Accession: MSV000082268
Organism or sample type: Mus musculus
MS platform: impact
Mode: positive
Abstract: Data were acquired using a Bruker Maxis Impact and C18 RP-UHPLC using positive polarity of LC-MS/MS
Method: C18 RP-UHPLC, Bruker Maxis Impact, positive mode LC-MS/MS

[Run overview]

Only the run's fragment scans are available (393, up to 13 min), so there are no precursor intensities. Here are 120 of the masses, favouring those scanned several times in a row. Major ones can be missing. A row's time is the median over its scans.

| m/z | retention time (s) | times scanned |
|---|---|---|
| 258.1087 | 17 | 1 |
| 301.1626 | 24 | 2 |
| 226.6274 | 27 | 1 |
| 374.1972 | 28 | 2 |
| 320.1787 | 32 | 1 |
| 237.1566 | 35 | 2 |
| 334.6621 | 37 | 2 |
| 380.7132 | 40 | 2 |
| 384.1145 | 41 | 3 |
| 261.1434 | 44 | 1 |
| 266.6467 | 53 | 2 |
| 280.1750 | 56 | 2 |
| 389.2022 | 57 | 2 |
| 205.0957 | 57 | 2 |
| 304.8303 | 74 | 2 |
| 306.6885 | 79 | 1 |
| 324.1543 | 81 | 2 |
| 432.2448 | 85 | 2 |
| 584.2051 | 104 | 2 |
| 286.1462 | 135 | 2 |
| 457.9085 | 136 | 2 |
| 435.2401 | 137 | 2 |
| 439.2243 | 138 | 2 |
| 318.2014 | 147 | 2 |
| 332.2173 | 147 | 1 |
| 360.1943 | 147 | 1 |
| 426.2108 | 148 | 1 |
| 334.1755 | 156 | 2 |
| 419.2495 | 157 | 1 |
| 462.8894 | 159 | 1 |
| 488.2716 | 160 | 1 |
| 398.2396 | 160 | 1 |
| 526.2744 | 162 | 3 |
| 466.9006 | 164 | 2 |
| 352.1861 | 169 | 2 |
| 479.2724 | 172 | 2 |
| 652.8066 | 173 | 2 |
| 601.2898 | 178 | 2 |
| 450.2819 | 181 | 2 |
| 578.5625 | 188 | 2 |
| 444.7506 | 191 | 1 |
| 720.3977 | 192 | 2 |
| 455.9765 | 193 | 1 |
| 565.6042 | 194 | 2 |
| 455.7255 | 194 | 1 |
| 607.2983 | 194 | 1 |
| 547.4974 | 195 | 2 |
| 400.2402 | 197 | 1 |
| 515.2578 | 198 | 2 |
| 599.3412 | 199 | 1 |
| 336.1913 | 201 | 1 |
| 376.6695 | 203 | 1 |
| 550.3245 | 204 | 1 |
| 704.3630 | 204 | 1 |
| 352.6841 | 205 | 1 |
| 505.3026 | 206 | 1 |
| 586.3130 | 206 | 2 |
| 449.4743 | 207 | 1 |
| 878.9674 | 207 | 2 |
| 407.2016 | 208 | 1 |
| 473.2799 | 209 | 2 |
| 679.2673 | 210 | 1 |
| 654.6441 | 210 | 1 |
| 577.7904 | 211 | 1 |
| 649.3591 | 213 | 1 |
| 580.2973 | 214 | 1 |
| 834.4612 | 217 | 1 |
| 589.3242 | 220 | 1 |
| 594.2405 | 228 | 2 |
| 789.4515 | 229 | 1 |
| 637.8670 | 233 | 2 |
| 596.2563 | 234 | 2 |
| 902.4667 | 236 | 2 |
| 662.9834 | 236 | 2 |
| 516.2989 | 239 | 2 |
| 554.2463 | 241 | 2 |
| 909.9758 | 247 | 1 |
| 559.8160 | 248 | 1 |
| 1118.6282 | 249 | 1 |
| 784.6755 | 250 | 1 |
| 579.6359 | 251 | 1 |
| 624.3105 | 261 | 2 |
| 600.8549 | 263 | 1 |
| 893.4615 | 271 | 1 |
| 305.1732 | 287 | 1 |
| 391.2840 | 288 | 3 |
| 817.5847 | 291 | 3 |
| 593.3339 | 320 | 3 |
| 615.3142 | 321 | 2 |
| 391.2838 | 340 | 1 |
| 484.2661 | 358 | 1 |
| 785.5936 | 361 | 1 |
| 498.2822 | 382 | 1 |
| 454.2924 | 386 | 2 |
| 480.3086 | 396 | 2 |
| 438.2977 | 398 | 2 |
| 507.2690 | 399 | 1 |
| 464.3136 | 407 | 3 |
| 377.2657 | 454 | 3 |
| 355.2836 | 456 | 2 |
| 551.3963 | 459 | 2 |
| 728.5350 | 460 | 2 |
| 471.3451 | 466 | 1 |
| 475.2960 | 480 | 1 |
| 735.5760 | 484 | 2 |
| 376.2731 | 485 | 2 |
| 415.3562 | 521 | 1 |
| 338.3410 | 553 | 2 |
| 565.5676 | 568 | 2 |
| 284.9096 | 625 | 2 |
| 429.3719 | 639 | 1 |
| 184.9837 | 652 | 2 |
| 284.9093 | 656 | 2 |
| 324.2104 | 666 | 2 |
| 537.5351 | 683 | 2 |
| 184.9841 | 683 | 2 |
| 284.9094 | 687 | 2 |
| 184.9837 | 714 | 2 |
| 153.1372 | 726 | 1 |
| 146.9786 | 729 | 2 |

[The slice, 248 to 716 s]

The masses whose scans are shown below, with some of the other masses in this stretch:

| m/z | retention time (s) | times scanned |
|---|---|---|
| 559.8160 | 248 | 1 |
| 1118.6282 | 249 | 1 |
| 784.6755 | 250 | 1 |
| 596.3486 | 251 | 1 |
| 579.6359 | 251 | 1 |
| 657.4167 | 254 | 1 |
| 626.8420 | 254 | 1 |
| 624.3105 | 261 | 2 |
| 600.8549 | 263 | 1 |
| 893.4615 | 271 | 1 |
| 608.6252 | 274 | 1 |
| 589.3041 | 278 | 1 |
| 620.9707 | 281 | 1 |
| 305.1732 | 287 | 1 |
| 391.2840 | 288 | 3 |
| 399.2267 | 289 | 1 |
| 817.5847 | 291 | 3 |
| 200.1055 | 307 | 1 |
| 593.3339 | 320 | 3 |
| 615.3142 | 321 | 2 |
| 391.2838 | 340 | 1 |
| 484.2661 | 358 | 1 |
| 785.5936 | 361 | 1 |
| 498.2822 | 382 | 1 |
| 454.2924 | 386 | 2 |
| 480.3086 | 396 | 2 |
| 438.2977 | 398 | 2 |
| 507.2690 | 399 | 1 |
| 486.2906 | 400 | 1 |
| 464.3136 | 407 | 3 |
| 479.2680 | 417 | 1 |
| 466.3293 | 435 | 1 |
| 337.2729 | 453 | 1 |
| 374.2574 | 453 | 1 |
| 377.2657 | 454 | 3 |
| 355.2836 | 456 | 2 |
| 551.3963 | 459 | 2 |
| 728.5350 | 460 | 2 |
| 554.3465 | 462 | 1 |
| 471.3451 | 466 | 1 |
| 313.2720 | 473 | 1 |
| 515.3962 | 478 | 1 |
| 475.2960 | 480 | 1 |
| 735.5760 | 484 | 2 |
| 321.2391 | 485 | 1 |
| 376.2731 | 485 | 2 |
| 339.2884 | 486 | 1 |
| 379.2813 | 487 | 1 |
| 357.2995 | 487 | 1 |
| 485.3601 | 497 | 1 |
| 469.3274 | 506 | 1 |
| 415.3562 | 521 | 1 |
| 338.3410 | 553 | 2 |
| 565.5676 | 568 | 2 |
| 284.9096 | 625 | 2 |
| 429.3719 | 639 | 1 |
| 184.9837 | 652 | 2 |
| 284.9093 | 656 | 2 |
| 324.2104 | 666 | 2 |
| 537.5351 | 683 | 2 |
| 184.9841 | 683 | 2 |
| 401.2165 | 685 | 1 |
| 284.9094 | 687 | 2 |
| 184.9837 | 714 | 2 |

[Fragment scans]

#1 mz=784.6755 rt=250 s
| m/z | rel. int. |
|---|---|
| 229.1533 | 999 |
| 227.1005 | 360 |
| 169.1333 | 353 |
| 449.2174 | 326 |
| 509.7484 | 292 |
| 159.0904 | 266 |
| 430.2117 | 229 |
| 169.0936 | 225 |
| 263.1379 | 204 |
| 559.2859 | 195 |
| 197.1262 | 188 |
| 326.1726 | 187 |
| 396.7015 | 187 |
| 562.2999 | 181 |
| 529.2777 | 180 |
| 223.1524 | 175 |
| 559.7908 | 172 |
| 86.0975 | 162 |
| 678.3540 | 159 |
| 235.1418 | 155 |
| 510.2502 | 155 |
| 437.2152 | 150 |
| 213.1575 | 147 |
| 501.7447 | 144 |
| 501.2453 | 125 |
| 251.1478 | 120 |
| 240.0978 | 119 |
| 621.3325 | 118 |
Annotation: Low-mass fragments fit 169.1333 C9H17N2O+. No formula scored well. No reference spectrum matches.

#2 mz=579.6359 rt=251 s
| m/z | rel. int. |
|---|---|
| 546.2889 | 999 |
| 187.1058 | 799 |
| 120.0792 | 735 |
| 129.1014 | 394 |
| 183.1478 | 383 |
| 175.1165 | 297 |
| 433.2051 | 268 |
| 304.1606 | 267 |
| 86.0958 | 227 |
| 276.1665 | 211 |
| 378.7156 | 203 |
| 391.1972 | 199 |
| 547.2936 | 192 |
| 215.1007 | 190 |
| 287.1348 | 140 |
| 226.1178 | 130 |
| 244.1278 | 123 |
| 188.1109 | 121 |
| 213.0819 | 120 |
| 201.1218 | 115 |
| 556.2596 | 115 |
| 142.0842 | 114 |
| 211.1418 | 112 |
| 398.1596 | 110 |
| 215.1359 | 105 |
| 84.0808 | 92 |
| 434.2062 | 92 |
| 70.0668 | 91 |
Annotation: Low-mass fragments fit 86.0958 C5H12N+, 84.0808 C5H10N+. No formula scored well. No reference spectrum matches.

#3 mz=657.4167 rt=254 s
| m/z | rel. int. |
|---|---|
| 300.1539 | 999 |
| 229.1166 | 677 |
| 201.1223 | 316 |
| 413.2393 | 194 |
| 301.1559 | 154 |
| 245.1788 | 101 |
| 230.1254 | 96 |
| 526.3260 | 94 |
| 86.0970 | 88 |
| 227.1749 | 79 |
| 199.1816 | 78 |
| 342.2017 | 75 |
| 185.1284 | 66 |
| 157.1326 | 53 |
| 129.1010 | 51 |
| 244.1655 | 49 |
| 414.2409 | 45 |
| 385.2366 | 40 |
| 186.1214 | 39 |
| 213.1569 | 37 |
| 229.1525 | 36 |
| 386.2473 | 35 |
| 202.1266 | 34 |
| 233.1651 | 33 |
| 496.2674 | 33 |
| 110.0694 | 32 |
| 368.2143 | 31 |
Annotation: Tentatively CCC(C)C(NC(=O)C(C)NC(=O)C(CC(C)C)NC(=O)C(CC(C)C)NC(=O)C(CC(=O)O)NC(=O)C(N)CC(C)C)C(=O)O or a related isomer (C31H56N6O9, [M+H]+).

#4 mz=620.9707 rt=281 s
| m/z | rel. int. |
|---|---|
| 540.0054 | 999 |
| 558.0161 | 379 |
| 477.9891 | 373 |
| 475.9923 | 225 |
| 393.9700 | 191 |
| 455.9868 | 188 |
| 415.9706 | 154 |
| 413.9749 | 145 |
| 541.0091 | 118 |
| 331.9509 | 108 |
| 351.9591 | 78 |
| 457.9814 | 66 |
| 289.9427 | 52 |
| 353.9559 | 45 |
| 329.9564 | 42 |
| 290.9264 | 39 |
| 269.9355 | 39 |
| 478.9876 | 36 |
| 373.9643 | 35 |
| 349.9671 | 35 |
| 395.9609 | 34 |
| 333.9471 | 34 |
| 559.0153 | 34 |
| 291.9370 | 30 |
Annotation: Likely inorganic or metal-containing ion.

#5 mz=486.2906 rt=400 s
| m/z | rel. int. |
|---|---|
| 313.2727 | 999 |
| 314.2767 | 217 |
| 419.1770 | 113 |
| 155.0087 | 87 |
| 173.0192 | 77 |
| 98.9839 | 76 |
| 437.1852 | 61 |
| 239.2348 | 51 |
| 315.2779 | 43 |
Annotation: A weak lead: LPG 16:0, C22H45O9P, [M+H]+. What was isolated is the M+1 isotope of that ion.

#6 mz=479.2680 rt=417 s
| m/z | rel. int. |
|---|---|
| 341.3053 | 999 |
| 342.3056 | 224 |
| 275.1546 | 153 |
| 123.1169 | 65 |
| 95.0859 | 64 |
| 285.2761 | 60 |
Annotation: Low-mass fragments fit 123.1169 C9H15+, 95.0859 C7H11+. No formula scored well. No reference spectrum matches.

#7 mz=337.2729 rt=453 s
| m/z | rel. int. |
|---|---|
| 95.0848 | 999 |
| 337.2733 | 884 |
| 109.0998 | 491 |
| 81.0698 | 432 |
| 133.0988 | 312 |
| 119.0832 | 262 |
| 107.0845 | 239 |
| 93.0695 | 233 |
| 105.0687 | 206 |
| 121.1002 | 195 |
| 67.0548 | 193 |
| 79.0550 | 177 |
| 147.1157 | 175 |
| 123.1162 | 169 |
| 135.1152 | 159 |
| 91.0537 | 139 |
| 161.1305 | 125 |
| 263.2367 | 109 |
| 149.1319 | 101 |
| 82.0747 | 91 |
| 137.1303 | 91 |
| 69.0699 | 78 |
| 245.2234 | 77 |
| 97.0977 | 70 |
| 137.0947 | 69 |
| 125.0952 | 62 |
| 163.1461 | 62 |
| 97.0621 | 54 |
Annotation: A weak lead: MG 18:2, C21H38O4, [M+H-H2O]+.

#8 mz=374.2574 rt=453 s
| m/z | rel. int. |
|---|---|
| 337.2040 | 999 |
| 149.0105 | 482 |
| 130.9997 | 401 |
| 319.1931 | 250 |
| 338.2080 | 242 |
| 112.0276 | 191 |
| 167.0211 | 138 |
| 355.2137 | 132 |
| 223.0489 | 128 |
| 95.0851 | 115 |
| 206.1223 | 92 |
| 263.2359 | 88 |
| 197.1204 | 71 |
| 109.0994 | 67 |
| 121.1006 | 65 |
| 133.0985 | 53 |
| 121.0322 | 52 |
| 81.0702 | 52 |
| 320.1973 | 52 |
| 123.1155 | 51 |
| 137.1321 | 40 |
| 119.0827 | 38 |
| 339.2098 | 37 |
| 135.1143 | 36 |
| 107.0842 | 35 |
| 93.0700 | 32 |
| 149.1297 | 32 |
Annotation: Low-mass fragments fit 123.1155 C9H15+, 121.1006 C9H13+, 95.0851 C7H11+, 81.0702 C6H9+. No formula scored well. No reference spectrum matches.

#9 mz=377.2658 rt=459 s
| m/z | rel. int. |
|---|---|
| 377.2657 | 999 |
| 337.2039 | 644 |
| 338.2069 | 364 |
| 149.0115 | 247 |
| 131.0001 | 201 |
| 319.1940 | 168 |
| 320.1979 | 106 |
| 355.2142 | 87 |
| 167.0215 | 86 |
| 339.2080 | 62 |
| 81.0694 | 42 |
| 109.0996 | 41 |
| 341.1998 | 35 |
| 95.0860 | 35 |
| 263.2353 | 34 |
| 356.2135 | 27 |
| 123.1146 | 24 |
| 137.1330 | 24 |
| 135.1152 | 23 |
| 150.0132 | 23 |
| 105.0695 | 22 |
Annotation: Ion formula C21H38NaO4+; adduct and structure open. This ion alone may not settle the call. Much of the strong signal is not assigned to this ion.

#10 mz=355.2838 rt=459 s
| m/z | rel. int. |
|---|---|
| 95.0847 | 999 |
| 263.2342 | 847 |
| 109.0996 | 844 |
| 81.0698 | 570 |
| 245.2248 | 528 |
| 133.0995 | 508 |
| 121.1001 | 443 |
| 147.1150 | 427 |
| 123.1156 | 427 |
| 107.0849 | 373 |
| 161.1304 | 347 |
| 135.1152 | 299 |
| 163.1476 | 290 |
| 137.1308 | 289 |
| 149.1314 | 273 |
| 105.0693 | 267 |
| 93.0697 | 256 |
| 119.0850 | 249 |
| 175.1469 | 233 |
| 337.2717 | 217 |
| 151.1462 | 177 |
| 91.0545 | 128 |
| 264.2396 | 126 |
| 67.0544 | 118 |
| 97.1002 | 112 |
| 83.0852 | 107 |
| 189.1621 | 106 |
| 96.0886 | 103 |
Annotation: Comes out with scan 7, and together they fit one molecule, C21H38O4, as [M+H-H2O]+ there and [M+H]+ here. The ion is then C21H39O4+.

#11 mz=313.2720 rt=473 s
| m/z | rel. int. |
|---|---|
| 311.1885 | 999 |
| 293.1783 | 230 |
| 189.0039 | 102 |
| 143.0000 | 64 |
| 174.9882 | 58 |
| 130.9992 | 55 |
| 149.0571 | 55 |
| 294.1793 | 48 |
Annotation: Best ion formula, uncertain: C19H37O3+. This scan alone may not settle the call. Much of the strong signal is not assigned to this ion.

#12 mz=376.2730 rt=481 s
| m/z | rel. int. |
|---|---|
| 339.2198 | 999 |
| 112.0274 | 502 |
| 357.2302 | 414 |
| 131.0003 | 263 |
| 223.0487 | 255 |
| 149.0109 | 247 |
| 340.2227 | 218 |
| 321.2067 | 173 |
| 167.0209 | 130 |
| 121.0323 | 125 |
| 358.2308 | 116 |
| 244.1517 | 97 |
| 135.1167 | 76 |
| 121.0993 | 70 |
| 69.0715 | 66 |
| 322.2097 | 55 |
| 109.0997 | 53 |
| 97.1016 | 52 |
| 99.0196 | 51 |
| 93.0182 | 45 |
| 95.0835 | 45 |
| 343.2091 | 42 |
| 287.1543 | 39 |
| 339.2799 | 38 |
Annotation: Low-mass fragments fit 135.1167 C10H15+, 109.0997 C8H13+. No formula scored well. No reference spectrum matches.

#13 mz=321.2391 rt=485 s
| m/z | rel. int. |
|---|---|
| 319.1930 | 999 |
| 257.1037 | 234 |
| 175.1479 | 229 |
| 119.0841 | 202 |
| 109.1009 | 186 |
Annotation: Low-mass fragments fit 119.0841 C9H11+, 109.1009 C8H13+. No formula scored well. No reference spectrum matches.

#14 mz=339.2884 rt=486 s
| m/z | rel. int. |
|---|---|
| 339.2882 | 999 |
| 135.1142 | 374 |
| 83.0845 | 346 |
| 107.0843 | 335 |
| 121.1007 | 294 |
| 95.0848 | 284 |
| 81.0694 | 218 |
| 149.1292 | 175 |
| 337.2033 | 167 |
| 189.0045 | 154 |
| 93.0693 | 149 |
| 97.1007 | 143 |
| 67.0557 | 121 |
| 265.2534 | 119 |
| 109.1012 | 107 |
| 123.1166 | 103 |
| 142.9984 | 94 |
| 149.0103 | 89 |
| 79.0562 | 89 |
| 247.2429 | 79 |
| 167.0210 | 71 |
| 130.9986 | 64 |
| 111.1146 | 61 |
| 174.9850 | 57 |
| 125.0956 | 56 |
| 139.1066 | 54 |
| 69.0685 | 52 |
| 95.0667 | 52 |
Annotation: Ion formula C21H39O3+; adduct and structure open. Class: Glycerolipids.

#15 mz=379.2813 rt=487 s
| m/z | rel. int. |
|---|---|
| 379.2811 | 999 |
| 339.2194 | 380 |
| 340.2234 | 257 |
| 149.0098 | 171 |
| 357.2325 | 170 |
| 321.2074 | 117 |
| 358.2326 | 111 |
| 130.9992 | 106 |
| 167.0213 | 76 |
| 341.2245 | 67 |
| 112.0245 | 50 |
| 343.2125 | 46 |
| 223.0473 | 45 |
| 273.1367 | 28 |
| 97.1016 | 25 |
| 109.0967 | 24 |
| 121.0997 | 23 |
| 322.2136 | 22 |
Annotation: Ion formula C21H40NaO4+; adduct and structure open. This ion alone may not settle the call. Much of the strong signal is not assigned to this ion.

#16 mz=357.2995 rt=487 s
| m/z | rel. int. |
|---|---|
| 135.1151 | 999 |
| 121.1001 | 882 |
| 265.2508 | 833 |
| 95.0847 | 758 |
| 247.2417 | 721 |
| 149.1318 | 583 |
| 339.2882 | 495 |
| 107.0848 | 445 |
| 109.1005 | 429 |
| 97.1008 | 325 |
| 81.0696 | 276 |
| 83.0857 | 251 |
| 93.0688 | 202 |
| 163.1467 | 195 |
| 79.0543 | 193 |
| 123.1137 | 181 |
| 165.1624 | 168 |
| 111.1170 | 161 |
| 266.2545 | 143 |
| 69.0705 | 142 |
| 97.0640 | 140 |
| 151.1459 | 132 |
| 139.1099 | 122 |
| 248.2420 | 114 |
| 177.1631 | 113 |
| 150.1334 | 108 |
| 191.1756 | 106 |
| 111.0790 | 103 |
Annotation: [M+H]+ of MG 18:1, C21H40O4; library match, given at the level the spectrum supports.

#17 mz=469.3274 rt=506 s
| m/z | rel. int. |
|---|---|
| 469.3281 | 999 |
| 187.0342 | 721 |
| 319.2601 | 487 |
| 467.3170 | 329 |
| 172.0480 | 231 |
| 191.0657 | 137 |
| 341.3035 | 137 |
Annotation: Likely formula C28H46O4 ([M+Na]+, ion C28H46NaO4+). Class: Prenol lipids. This ion alone may not settle the call.

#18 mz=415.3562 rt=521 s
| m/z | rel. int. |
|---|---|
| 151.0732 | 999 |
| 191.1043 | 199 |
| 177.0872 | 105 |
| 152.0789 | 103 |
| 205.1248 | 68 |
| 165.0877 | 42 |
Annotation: Fragment formulas: 191.1043 C12H15O2+, 151.0732 C9H11O2+. Likely formula C28H46O2 ([M+H]+, ion C28H47O2+). Class: Prenol lipids.
Candidates for C28H46O2 [M+H]+, with the chance of each:
- CC(C)=CCCC(C)CCCC(C)CCCC1(C)CCc2cc(O)c(C)c(C)c2O1 (0.19)
- CC(C)=CCCC(C)CCCC(C)CCCC1(C)CCc2c(C)c(O)cc(C)c2O1 (0.13)
- something else (0.68)

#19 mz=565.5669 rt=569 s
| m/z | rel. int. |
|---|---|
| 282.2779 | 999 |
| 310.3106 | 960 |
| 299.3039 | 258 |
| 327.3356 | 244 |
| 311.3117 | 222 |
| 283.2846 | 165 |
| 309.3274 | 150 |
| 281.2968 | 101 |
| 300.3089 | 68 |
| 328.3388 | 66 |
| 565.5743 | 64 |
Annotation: Likely N-[2-(hexadecanoylamino)ethyl]octadecanamide, CCCCCCCCCCCCCCCCCC(=O)NCCNC(=O)CCCCCCCCCCCCCCC or a close isomer (C36H72N2O2, [M+H]+). Class: Fatty Acyls.

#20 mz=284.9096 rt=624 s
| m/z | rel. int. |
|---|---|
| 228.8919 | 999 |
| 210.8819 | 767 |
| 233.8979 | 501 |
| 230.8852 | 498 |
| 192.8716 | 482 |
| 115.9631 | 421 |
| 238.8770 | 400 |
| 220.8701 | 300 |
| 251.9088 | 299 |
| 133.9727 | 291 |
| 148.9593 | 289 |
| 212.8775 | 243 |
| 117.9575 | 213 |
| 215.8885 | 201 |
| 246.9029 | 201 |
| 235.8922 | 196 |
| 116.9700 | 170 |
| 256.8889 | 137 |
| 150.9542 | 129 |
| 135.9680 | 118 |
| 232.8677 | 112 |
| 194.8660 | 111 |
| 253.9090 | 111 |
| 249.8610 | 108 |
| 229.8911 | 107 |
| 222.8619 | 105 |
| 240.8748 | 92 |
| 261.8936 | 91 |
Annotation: Likely inorganic or metal-containing ion.

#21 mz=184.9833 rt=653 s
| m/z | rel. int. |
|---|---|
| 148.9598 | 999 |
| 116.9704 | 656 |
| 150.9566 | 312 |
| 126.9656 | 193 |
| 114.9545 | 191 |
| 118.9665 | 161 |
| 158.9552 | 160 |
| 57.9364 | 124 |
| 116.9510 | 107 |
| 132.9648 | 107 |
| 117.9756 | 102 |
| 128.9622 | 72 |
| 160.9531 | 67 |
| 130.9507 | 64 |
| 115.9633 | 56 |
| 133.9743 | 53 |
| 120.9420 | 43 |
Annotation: Likely inorganic or metal-containing ion.

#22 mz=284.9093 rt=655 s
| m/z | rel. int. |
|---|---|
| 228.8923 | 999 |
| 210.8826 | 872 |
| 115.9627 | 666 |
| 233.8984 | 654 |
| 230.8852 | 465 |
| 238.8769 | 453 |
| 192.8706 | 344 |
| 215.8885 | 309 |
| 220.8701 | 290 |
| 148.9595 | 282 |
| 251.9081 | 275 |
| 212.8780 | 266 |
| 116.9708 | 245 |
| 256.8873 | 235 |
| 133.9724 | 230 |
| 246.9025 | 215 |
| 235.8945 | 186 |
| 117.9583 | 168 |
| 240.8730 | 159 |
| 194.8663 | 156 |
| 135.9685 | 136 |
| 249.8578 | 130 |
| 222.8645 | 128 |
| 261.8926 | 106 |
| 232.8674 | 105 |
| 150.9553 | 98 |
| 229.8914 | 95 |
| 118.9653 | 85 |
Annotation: Likely inorganic or metal-containing ion.

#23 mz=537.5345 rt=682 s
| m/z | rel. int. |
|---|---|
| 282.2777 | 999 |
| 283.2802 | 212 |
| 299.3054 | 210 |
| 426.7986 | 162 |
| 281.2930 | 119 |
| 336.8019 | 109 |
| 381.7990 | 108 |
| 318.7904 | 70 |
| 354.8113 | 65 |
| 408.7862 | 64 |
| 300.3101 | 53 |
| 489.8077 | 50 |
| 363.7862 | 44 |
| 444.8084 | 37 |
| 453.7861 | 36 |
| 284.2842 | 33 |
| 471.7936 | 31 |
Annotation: Fragment formulas: 299.3054 C18H39N2O+, 282.2777 C18H36NO+, 281.2930 C18H37N2+. Tentatively N-[2-(hexadecanoylamino)ethyl]hexadecanamide, CCCCCCCCCCCCCCCC(=O)NCCNC(=O)CCCCCCCCCCCCCCC or a related isomer (C34H68N2O2, [M+H]+).

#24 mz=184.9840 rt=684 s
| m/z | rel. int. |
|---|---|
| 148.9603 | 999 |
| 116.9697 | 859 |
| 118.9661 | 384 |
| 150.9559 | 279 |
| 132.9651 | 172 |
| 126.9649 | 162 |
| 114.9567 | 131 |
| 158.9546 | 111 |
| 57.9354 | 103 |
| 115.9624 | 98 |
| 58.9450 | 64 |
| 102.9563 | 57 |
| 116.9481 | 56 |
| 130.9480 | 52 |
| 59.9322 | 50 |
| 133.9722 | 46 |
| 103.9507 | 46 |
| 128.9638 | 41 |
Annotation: Likely inorganic or metal-containing ion.

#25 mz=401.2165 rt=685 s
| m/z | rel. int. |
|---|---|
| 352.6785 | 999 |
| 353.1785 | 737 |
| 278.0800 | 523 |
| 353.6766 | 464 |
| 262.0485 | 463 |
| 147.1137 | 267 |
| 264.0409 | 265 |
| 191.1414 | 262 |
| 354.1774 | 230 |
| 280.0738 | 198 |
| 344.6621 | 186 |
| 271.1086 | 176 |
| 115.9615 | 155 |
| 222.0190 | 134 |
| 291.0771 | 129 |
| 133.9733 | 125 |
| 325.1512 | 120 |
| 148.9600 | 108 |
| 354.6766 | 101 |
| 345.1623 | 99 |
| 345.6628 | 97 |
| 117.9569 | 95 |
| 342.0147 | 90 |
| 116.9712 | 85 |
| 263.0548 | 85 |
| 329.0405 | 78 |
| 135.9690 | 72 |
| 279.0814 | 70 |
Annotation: Likely metal adduct ion.

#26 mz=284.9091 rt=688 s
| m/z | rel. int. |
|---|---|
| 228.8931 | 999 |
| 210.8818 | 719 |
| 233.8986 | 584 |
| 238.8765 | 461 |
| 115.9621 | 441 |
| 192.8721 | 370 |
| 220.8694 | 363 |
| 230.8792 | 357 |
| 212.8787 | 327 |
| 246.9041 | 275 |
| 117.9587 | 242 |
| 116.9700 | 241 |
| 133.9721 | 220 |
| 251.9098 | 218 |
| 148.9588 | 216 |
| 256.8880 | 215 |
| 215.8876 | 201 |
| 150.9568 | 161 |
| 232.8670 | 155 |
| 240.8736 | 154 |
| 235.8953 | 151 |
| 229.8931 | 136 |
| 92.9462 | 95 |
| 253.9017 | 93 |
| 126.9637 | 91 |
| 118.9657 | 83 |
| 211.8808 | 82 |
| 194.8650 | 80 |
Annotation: Likely inorganic or metal-containing ion.

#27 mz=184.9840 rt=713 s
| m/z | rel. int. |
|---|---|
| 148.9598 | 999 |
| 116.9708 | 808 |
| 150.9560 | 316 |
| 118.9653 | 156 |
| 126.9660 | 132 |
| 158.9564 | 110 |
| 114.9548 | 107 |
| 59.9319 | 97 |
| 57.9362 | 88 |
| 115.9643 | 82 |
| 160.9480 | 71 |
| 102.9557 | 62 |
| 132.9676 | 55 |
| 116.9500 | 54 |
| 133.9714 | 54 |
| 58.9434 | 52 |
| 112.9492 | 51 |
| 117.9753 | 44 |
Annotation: Likely inorganic or metal-containing ion.

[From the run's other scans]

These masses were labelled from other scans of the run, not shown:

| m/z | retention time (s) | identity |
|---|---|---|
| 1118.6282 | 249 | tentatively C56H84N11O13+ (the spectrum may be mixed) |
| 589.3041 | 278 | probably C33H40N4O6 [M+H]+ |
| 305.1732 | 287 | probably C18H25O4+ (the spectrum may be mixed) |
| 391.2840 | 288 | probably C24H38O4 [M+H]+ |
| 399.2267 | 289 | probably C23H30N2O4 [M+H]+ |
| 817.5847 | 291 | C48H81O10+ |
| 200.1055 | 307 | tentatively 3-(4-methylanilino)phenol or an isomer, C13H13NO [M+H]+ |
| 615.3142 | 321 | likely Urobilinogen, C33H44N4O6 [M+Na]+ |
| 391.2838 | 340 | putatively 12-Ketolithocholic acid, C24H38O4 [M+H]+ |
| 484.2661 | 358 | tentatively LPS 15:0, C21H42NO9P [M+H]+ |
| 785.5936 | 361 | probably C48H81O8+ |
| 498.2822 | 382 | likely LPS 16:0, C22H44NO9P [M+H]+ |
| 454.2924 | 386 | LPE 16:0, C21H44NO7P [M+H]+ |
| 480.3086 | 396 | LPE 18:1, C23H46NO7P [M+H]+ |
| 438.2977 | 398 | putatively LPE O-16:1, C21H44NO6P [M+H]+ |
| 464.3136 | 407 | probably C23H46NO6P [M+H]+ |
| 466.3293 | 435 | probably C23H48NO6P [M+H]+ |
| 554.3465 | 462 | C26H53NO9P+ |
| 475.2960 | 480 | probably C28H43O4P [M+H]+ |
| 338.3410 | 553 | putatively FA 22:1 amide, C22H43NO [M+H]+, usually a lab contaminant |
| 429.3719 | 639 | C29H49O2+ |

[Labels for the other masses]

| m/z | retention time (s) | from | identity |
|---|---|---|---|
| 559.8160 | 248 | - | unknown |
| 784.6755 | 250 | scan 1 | unknown |
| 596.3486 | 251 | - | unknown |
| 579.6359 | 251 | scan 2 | unknown |
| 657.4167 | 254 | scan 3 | tentatively CCC(C)C(NC(=O)C(C)NC(=O)C(CC(C)C)NC(=O)C(CC(C)C)NC(=O)C(CC(=O)O)NC(=O)C(N)CC(C)C)C(=O)O or an isomer, C31H56N6O9 [M+H]+ |
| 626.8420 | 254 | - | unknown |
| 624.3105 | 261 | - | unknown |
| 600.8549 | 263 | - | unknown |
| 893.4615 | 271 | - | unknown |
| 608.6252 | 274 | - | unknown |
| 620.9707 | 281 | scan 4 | probably an inorganic or metal-containing ion |
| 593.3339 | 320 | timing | probably [M+H]+ of the molecule that gives 615.3142 (likely Urobilinogen) |
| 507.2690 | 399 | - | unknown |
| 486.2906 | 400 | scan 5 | perhaps an isotope peak of C22H46O9P+ |
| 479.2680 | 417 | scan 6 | unknown |
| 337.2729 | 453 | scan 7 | tentatively MG 18:2, C21H38O4 [M+H-H2O]+ |
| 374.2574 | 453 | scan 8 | unknown |
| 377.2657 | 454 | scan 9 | probably C21H38NaO4+ (the spectrum may be mixed) |
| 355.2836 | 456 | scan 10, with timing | probably [M+H]+ of the molecule that gives 337.2729 (tentatively MG 18:2) |
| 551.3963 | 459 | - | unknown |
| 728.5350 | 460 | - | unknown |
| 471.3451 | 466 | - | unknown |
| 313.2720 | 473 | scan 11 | tentatively C19H37O3+ (the spectrum may be mixed) |
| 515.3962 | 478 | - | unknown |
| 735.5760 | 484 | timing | probably [2M+Na]+ of the molecule that gives 357.2995 (putatively MG 18:1) |
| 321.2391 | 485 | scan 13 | unknown |
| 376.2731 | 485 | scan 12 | unknown |
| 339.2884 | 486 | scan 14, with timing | probably [M+H-H2O]+ of the molecule that gives 357.2995 (putatively MG 18:1) |
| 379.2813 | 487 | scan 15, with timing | probably [M+Na]+ of the molecule that gives 357.2995 (putatively MG 18:1) |
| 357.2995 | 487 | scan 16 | putatively MG 18:1, C21H40O4 [M+H]+ |
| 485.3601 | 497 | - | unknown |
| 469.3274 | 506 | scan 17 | probably C28H46O4 [M+Na]+ |
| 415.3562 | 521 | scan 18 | probably C28H46O2 [M+H]+ |
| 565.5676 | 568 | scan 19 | likely N-[2-(hexadecanoylamino)ethyl]octadecanamide or an isomer, C36H72N2O2 [M+H]+, usually a lab contaminant |
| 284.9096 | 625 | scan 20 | probably an inorganic or metal-containing ion |
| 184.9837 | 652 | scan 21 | probably an inorganic or metal-containing ion |
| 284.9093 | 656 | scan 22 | probably an inorganic or metal-containing ion |
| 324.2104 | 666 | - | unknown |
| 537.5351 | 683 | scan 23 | tentatively N-[2-(hexadecanoylamino)ethyl]hexadecanamide or an isomer, C34H68N2O2 [M+H]+, usually a lab contaminant |
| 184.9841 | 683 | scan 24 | probably an inorganic or metal-containing ion |
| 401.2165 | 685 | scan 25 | probably a metal adduct ion |
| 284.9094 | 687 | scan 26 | probably an inorganic or metal-containing ion |
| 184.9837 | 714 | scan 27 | probably an inorganic or metal-containing ion |

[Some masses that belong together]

- At 321 s, 2 masses probably come from one molecule, likely Urobilinogen (C33H44N4O6): 615.3142 [M+Na]+ and 593.3339 [M+H]+.
- At 453 s, 2 masses probably come from one molecule, tentatively MG 18:2 (C21H38O4): 337.2729 [M+H-H2O]+ and 355.2836 [M+H]+.
- At 487 s, 4 masses probably come from one molecule, putatively MG 18:1 (C21H40O4): 357.2995 [M+H]+, 379.2813 [M+Na]+, 339.2884 [M+H-H2O]+ and 735.5760 [2M+Na]+.